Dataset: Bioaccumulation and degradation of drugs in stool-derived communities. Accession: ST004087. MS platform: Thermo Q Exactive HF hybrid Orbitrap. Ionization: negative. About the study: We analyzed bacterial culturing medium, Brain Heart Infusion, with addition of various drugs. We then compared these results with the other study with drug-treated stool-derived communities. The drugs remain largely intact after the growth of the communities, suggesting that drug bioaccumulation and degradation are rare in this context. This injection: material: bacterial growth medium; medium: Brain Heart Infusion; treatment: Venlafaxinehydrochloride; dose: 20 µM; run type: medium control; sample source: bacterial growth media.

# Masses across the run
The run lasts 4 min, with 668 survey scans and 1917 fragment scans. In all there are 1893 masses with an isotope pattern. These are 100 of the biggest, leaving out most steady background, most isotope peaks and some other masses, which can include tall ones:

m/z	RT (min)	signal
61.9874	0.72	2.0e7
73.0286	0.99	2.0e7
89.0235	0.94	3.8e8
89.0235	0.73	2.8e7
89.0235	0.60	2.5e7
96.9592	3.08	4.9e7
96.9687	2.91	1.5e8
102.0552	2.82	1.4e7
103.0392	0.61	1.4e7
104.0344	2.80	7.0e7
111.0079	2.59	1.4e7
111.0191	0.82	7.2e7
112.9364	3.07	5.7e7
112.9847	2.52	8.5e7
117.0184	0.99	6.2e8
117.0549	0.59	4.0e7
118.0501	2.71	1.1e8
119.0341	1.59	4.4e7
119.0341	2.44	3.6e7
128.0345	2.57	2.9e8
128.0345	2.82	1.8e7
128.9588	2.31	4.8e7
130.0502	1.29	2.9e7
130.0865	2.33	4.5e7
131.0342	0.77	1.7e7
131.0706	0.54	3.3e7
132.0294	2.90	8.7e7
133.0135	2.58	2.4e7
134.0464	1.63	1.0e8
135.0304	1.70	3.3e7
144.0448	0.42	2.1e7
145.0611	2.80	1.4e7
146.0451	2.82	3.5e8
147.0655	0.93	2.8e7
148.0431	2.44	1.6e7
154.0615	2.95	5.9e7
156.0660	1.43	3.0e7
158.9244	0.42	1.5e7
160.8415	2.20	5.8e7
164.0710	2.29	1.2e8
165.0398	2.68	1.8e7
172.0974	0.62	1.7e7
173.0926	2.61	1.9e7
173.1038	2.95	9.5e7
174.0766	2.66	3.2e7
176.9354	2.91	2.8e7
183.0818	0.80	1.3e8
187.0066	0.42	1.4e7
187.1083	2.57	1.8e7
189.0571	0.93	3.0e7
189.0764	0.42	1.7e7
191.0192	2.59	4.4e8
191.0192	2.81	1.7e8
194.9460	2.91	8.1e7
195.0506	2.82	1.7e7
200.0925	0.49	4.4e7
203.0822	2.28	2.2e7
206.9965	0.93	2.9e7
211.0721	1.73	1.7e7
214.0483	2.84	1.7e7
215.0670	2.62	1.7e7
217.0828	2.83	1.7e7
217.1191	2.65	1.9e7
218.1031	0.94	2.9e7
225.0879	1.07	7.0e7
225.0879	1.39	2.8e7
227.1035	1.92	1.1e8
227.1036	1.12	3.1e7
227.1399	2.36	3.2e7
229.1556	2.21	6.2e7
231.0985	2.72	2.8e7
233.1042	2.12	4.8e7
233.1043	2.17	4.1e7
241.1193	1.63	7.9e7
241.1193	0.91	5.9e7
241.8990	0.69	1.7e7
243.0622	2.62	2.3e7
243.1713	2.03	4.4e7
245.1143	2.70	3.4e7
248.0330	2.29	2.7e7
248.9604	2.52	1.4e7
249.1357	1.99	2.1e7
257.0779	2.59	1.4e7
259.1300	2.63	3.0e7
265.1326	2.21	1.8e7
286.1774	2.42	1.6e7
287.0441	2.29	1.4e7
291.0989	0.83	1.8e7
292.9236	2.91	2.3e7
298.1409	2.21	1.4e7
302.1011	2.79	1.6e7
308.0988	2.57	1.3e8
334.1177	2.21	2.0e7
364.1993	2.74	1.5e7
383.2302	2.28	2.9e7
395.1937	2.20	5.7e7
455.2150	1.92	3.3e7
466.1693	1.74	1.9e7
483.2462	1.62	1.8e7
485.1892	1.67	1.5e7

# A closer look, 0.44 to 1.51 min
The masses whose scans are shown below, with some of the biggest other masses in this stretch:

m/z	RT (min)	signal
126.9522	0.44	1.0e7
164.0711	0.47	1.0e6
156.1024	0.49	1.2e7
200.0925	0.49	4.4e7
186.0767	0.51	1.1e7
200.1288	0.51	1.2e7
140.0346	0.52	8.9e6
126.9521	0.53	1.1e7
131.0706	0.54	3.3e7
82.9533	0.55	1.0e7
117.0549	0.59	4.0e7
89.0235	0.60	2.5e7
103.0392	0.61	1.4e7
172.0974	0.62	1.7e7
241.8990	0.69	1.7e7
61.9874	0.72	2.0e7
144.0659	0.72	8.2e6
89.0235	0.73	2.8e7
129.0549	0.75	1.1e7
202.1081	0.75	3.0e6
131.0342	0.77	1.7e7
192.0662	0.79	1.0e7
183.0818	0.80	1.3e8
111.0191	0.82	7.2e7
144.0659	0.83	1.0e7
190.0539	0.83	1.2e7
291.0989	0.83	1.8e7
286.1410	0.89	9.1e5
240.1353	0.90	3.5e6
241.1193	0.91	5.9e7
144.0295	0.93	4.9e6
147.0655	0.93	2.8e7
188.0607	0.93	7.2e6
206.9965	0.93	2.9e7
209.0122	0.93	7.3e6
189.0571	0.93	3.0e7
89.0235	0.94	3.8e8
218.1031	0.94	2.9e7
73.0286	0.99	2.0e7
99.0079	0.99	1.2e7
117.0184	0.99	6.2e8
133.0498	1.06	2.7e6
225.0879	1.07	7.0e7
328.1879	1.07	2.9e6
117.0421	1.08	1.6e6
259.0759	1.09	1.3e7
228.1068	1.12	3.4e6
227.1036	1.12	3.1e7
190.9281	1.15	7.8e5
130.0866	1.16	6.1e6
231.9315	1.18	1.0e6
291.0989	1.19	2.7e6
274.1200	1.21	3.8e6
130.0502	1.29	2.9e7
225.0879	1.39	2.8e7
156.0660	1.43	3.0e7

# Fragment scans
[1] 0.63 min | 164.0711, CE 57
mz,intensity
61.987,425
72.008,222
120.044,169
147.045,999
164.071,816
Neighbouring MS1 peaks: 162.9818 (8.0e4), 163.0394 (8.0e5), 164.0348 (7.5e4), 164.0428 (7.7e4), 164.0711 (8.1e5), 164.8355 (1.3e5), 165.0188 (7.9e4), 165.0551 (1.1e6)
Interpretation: The ion is C9H10NO2-. Confidence 0.98. Class: Carboxylic acids and derivatives. Possibly formed in the source.
Assigned peaks:
  72.008 = C2H2NO2- loss of C7H8
  120.044 = C7H6NO- loss of C2H4O
  147.045 = C9H7O2- loss of NH3
  164.071 = precursor

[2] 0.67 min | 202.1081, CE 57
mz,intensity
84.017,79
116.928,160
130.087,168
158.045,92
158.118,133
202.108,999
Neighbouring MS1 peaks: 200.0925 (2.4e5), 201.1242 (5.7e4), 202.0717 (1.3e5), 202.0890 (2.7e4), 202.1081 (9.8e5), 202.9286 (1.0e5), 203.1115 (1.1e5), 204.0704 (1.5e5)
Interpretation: Likely formula C9H17NO4 ([M-H]-, ion C9H16NO4-). Confidence 0.90.
Assigned peaks:
  130.087 = C6H12NO2- loss of C3H4O2
  158.045 = C6H8NO4- loss of C3H8
  158.118 = C8H16NO2- loss of CO2
  202.108 = precursor

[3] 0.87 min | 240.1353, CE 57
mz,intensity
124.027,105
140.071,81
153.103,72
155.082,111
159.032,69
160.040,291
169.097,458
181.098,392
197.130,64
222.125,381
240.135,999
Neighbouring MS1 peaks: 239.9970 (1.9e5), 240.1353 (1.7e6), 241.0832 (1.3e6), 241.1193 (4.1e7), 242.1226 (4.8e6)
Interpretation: Tentatively CC(C)CC1NC(=O)C(CCC(N)=O)NC1=O or a related isomer (C11H19N3O3, [M-H]-). Confidence 0.57. Class: Carboxylic acids and derivatives.
Assigned peaks:
  140.071 = C7H10NO2-
  153.103 = C8H13N2O- loss of C3H5NO2
  155.082 = C7H11N2O2- loss of C4H7NO
  169.097 = C8H13N2O2- loss of C3H5NO
  181.098 = C9H13N2O2- loss of C2H5NO
  197.130 = C10H17N2O2- loss of HNCO
  222.125 = C11H16N3O2- loss of H2O
  240.135 = precursor

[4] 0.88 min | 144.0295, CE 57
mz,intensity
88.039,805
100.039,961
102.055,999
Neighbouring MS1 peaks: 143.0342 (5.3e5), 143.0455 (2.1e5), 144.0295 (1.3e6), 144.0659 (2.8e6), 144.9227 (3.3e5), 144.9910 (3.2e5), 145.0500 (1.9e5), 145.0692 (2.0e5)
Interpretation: Likely formula C5H7NO4 ([M-H]-, ion C5H6NO4-). A better scan would help confirm this. Confidence 0.77. The spectrum may be mixed.
Possible structures for C5H7NO4 [M-H]- (probability):
  4-oxoglutaramic acid, NC(=O)C(=O)CCC(=O)O 0.05
  2-formamido-3-oxobutanoic acid, CC(=O)C(NC=O)C(=O)O 0.04
  CNC1C(=O)OC1C(=O)O (in silico) 0.03
  not listed 0.88
Assigned peaks:
  88.039 = C3H6NO2- loss of C2O2
  100.039 = C4H6NO2- loss of CO2

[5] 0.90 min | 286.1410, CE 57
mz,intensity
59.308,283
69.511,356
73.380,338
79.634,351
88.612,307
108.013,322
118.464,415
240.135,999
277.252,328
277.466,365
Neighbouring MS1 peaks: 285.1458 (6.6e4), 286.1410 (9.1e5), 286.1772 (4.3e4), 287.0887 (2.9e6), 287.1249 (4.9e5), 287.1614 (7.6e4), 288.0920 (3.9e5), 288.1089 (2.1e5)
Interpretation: Elutes with scan 3, and the two masses fit one molecule, C11H19N3O3, as [M-H]- there and [M+HCOO]- here. So this ion is probably C12H20N3O5-.

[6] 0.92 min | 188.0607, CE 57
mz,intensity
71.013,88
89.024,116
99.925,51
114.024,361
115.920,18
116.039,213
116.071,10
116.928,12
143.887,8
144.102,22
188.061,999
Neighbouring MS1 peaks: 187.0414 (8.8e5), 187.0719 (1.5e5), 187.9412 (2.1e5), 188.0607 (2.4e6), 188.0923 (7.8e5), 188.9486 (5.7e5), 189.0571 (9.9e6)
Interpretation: Unassigned.

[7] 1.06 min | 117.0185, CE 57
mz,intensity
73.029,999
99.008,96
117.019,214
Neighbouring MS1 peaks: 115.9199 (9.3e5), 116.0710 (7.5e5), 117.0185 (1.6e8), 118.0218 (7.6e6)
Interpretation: Likely Succinic acid, O=C(O)CCC(=O)O (C4H6O4, [M-H]-). Confidence 0.72.
Possible structures for C4H6O4 [M-H]- (probability):
  Succinic acid, O=C(O)CCC(=O)O 0.72
  not listed 0.28
Assigned peaks:
  73.029 = C3H5O2- loss of CO2
  99.008 = C4H3O3- loss of H2O
  117.019 = precursor

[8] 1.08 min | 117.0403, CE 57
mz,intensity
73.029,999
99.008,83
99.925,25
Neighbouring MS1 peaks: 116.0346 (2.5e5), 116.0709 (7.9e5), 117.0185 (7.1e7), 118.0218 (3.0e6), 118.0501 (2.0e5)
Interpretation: Reads as multiply charged ion. This ion alone may not settle the call. Confidence 0.90. The spectrum may be mixed.

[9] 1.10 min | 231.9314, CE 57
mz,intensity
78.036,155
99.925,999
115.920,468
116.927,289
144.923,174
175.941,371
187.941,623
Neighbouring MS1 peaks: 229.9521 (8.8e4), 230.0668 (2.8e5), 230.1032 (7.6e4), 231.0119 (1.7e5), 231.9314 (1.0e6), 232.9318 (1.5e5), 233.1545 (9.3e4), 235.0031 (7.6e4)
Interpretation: Reads as inorganic or metal-containing ion. Confidence 0.80.

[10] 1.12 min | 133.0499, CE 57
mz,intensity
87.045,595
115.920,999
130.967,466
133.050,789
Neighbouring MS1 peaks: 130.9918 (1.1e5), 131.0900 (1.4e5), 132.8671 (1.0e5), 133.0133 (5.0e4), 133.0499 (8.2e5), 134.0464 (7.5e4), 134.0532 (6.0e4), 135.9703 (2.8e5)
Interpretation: Ion formula probably C5H9O4-.

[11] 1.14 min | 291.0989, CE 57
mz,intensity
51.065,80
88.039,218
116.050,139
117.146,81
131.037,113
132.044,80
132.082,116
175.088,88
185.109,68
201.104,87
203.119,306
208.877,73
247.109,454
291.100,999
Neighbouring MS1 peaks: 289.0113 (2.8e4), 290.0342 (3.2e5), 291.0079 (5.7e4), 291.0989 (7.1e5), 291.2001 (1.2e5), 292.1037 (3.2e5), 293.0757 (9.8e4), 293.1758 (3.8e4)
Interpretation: Neutral losses: CO2 to 247.109.

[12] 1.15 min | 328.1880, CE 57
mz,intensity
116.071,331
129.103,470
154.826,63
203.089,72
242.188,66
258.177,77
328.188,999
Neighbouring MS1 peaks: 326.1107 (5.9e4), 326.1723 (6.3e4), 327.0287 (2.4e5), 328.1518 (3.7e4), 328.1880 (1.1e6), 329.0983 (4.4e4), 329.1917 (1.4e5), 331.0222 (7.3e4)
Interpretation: The ion is C15H26N3O5-. A better scan would help confirm this. Confidence 0.92.
Assigned peaks:
  116.071 = C5H10NO2-
  129.103 = C6H13N2O-
  328.188 = precursor

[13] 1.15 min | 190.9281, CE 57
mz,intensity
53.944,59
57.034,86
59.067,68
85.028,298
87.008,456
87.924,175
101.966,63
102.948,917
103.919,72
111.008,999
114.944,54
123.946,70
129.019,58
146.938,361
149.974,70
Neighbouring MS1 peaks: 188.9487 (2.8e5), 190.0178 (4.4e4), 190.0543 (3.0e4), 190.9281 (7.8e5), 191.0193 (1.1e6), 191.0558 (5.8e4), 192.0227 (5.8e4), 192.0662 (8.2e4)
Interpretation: Reads as inorganic or metal-containing ion. Confidence 0.80. The spectrum may be mixed.

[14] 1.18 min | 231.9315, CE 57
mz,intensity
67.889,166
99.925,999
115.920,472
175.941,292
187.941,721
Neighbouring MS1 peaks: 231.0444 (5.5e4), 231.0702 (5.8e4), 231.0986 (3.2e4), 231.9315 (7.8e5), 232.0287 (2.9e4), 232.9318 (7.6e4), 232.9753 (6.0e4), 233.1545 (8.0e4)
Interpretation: Reads as inorganic or metal-containing ion. Confidence 0.65.

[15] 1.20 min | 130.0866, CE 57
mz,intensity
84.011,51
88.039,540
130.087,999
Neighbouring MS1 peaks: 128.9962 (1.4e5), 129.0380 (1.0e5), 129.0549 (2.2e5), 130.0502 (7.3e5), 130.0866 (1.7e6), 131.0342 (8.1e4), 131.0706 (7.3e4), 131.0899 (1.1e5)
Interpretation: Likely formula C6H13NO2 ([M-H]-, ion C6H12NO2-). Confidence 0.92. Class: Carboxylic acids and derivatives. A better scan would help confirm this.
Possible structures for C6H13NO2 [M-H]- (probability):
  2-(propan-2-ylamino)propanoic acid, CC(C)NC(C)C(=O)O 0.38
  2-(propylamino)propanoic acid, CCCNC(C)C(=O)O 0.04
  not listed 0.58
Assigned peaks:
  88.039 = C3H6NO2- loss of C3H6
  130.087 = precursor

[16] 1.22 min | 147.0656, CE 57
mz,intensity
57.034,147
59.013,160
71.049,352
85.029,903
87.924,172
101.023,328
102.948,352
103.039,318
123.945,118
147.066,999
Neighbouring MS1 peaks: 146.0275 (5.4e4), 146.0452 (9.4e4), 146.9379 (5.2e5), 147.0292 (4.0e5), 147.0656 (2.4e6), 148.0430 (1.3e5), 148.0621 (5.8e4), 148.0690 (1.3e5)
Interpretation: Ion formula probably C6H11O4-. Confidence 0.88.
Assigned peaks:
  57.034 = C3H5O- loss of C3H6O3
  59.013 = C2H3O2- loss of C4H8O2
  71.049 = C4H7O- loss of C2H4O3
  85.029 = C4H5O2- loss of C2H6O2
  101.023 = C4H5O3- loss of C2H6O
  103.039 = C4H7O3- loss of C2H4O
  147.066 = precursor

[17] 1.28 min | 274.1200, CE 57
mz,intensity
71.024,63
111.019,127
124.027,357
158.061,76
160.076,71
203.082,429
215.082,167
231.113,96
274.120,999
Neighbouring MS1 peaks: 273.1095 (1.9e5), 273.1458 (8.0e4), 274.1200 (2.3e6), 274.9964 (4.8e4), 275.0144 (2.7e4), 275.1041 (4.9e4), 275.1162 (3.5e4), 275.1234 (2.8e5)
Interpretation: Likely Cyclo(S-Phe-S-Gln), NC(=O)CCC1NC(=O)C(Cc2ccccc2)NC1=O or a close isomer (C14H17N3O3, [M-H]-). Confidence 0.71. Class: Carboxylic acids and derivatives.
Assigned peaks:
  71.024 = C2H3N2O-
  111.019 = C4H3N2O2-
  158.061 = C10H8NO-
  160.076 = C10H10NO-
  203.082 = C11H11N2O2- loss of C3H5NO
  215.082 = C12H11N2O2- loss of C2H5NO
  231.113 = C13H15N2O2- loss of HNCO
  274.120 = precursor

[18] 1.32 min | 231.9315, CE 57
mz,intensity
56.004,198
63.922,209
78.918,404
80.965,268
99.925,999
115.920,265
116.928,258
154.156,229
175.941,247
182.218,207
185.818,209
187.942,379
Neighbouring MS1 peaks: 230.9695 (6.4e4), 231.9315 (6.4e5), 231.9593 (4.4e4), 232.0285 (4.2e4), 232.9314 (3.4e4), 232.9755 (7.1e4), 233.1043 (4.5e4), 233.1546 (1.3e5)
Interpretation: Reads as inorganic or metal-containing ion. Confidence 0.65.

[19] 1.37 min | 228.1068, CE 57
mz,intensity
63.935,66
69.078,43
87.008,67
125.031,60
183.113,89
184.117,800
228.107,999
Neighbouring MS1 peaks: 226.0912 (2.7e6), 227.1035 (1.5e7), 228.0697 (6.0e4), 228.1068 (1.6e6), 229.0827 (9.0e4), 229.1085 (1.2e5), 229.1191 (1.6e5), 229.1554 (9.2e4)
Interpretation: The ion is C10H15N2O4-. What was isolated is the M+1 isotope of that ion.

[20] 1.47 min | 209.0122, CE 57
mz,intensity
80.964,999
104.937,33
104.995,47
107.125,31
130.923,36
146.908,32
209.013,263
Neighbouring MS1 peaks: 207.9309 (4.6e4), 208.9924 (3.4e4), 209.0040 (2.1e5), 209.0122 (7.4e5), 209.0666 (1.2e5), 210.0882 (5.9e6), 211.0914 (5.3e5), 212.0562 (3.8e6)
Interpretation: Ion formula probably C6H9O6S-. Confidence 0.68.
Assigned peaks:
  80.964 = HO3S-
  209.013 = precursor

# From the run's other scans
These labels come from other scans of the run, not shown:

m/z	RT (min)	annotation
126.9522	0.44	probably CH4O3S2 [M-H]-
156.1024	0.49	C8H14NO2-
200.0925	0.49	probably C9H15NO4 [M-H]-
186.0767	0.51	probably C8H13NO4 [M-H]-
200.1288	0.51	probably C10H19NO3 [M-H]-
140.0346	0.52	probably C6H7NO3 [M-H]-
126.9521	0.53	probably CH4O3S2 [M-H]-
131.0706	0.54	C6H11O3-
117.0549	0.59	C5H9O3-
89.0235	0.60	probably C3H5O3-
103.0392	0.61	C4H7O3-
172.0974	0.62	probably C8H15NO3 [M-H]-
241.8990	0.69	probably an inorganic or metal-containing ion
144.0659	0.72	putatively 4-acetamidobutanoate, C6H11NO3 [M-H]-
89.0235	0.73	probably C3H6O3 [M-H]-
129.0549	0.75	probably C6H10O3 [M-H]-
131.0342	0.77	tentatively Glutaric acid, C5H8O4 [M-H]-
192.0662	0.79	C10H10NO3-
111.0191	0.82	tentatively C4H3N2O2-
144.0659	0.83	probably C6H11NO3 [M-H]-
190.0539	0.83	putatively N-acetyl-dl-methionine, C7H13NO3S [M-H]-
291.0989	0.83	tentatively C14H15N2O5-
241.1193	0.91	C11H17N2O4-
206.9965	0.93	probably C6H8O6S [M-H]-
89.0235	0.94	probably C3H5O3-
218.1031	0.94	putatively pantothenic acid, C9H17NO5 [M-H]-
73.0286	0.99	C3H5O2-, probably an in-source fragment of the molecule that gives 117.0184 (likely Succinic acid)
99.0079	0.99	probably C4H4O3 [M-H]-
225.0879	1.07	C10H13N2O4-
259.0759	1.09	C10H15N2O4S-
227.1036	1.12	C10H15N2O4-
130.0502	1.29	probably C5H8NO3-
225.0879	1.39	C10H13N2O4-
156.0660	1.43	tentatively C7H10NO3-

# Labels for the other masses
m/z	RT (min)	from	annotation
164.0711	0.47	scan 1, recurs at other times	C9H10NO2- (perhaps background, or a peak's tail)
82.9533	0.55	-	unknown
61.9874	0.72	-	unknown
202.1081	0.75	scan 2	probably C9H17NO4 [M-H]-
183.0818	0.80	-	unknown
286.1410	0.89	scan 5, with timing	probably [M+HCOO]- of the molecule that gives 240.1353 (tentatively CC(C)CC1NC(=O)C(CCC(N)=O)NC1=O or an isomer)
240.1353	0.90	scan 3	tentatively CC(C)CC1NC(=O)C(CCC(N)=O)NC1=O or an isomer, C11H19N3O3 [M-H]-
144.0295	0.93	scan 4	probably C5H7NO4 [M-H]- (the spectrum may be mixed)
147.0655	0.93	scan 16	tentatively C6H11O4-
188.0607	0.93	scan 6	unknown
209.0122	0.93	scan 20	tentatively C6H9O6S-
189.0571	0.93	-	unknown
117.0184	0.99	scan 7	likely Succinic acid, C4H6O4 [M-H]-
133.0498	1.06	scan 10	tentatively C5H9O4-
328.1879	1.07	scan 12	probably C15H26N3O5-
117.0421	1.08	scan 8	probably a multiply charged ion
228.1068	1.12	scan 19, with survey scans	probably an isotope peak of 227.1036
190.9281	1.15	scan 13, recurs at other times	probably an inorganic or metal-containing ion (perhaps background, or a peak's tail)
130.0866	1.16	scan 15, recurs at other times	probably C6H13NO2 [M-H]- (perhaps background, or a peak's tail)
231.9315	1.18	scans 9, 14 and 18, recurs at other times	probably an inorganic or metal-containing ion (perhaps background, or a peak's tail)
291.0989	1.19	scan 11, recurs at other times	unknown (perhaps background, or a peak's tail)
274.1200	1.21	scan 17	likely Cyclo(S-Phe-S-Gln) or an isomer, C14H17N3O3 [M-H]-

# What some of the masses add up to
- At 0.90 min, 2 masses probably come from one molecule, tentatively CC(C)CC1NC(=O)C(CCC(N)=O)NC1=O or an isomer (C11H19N3O3): 240.1353 [M-H]- and 286.1410 [M+HCOO]-.
- At 0.99 min, 2 masses probably come from one molecule, likely Succinic acid (C4H6O4): 117.0184 [M-H]- and 73.0286 fragment.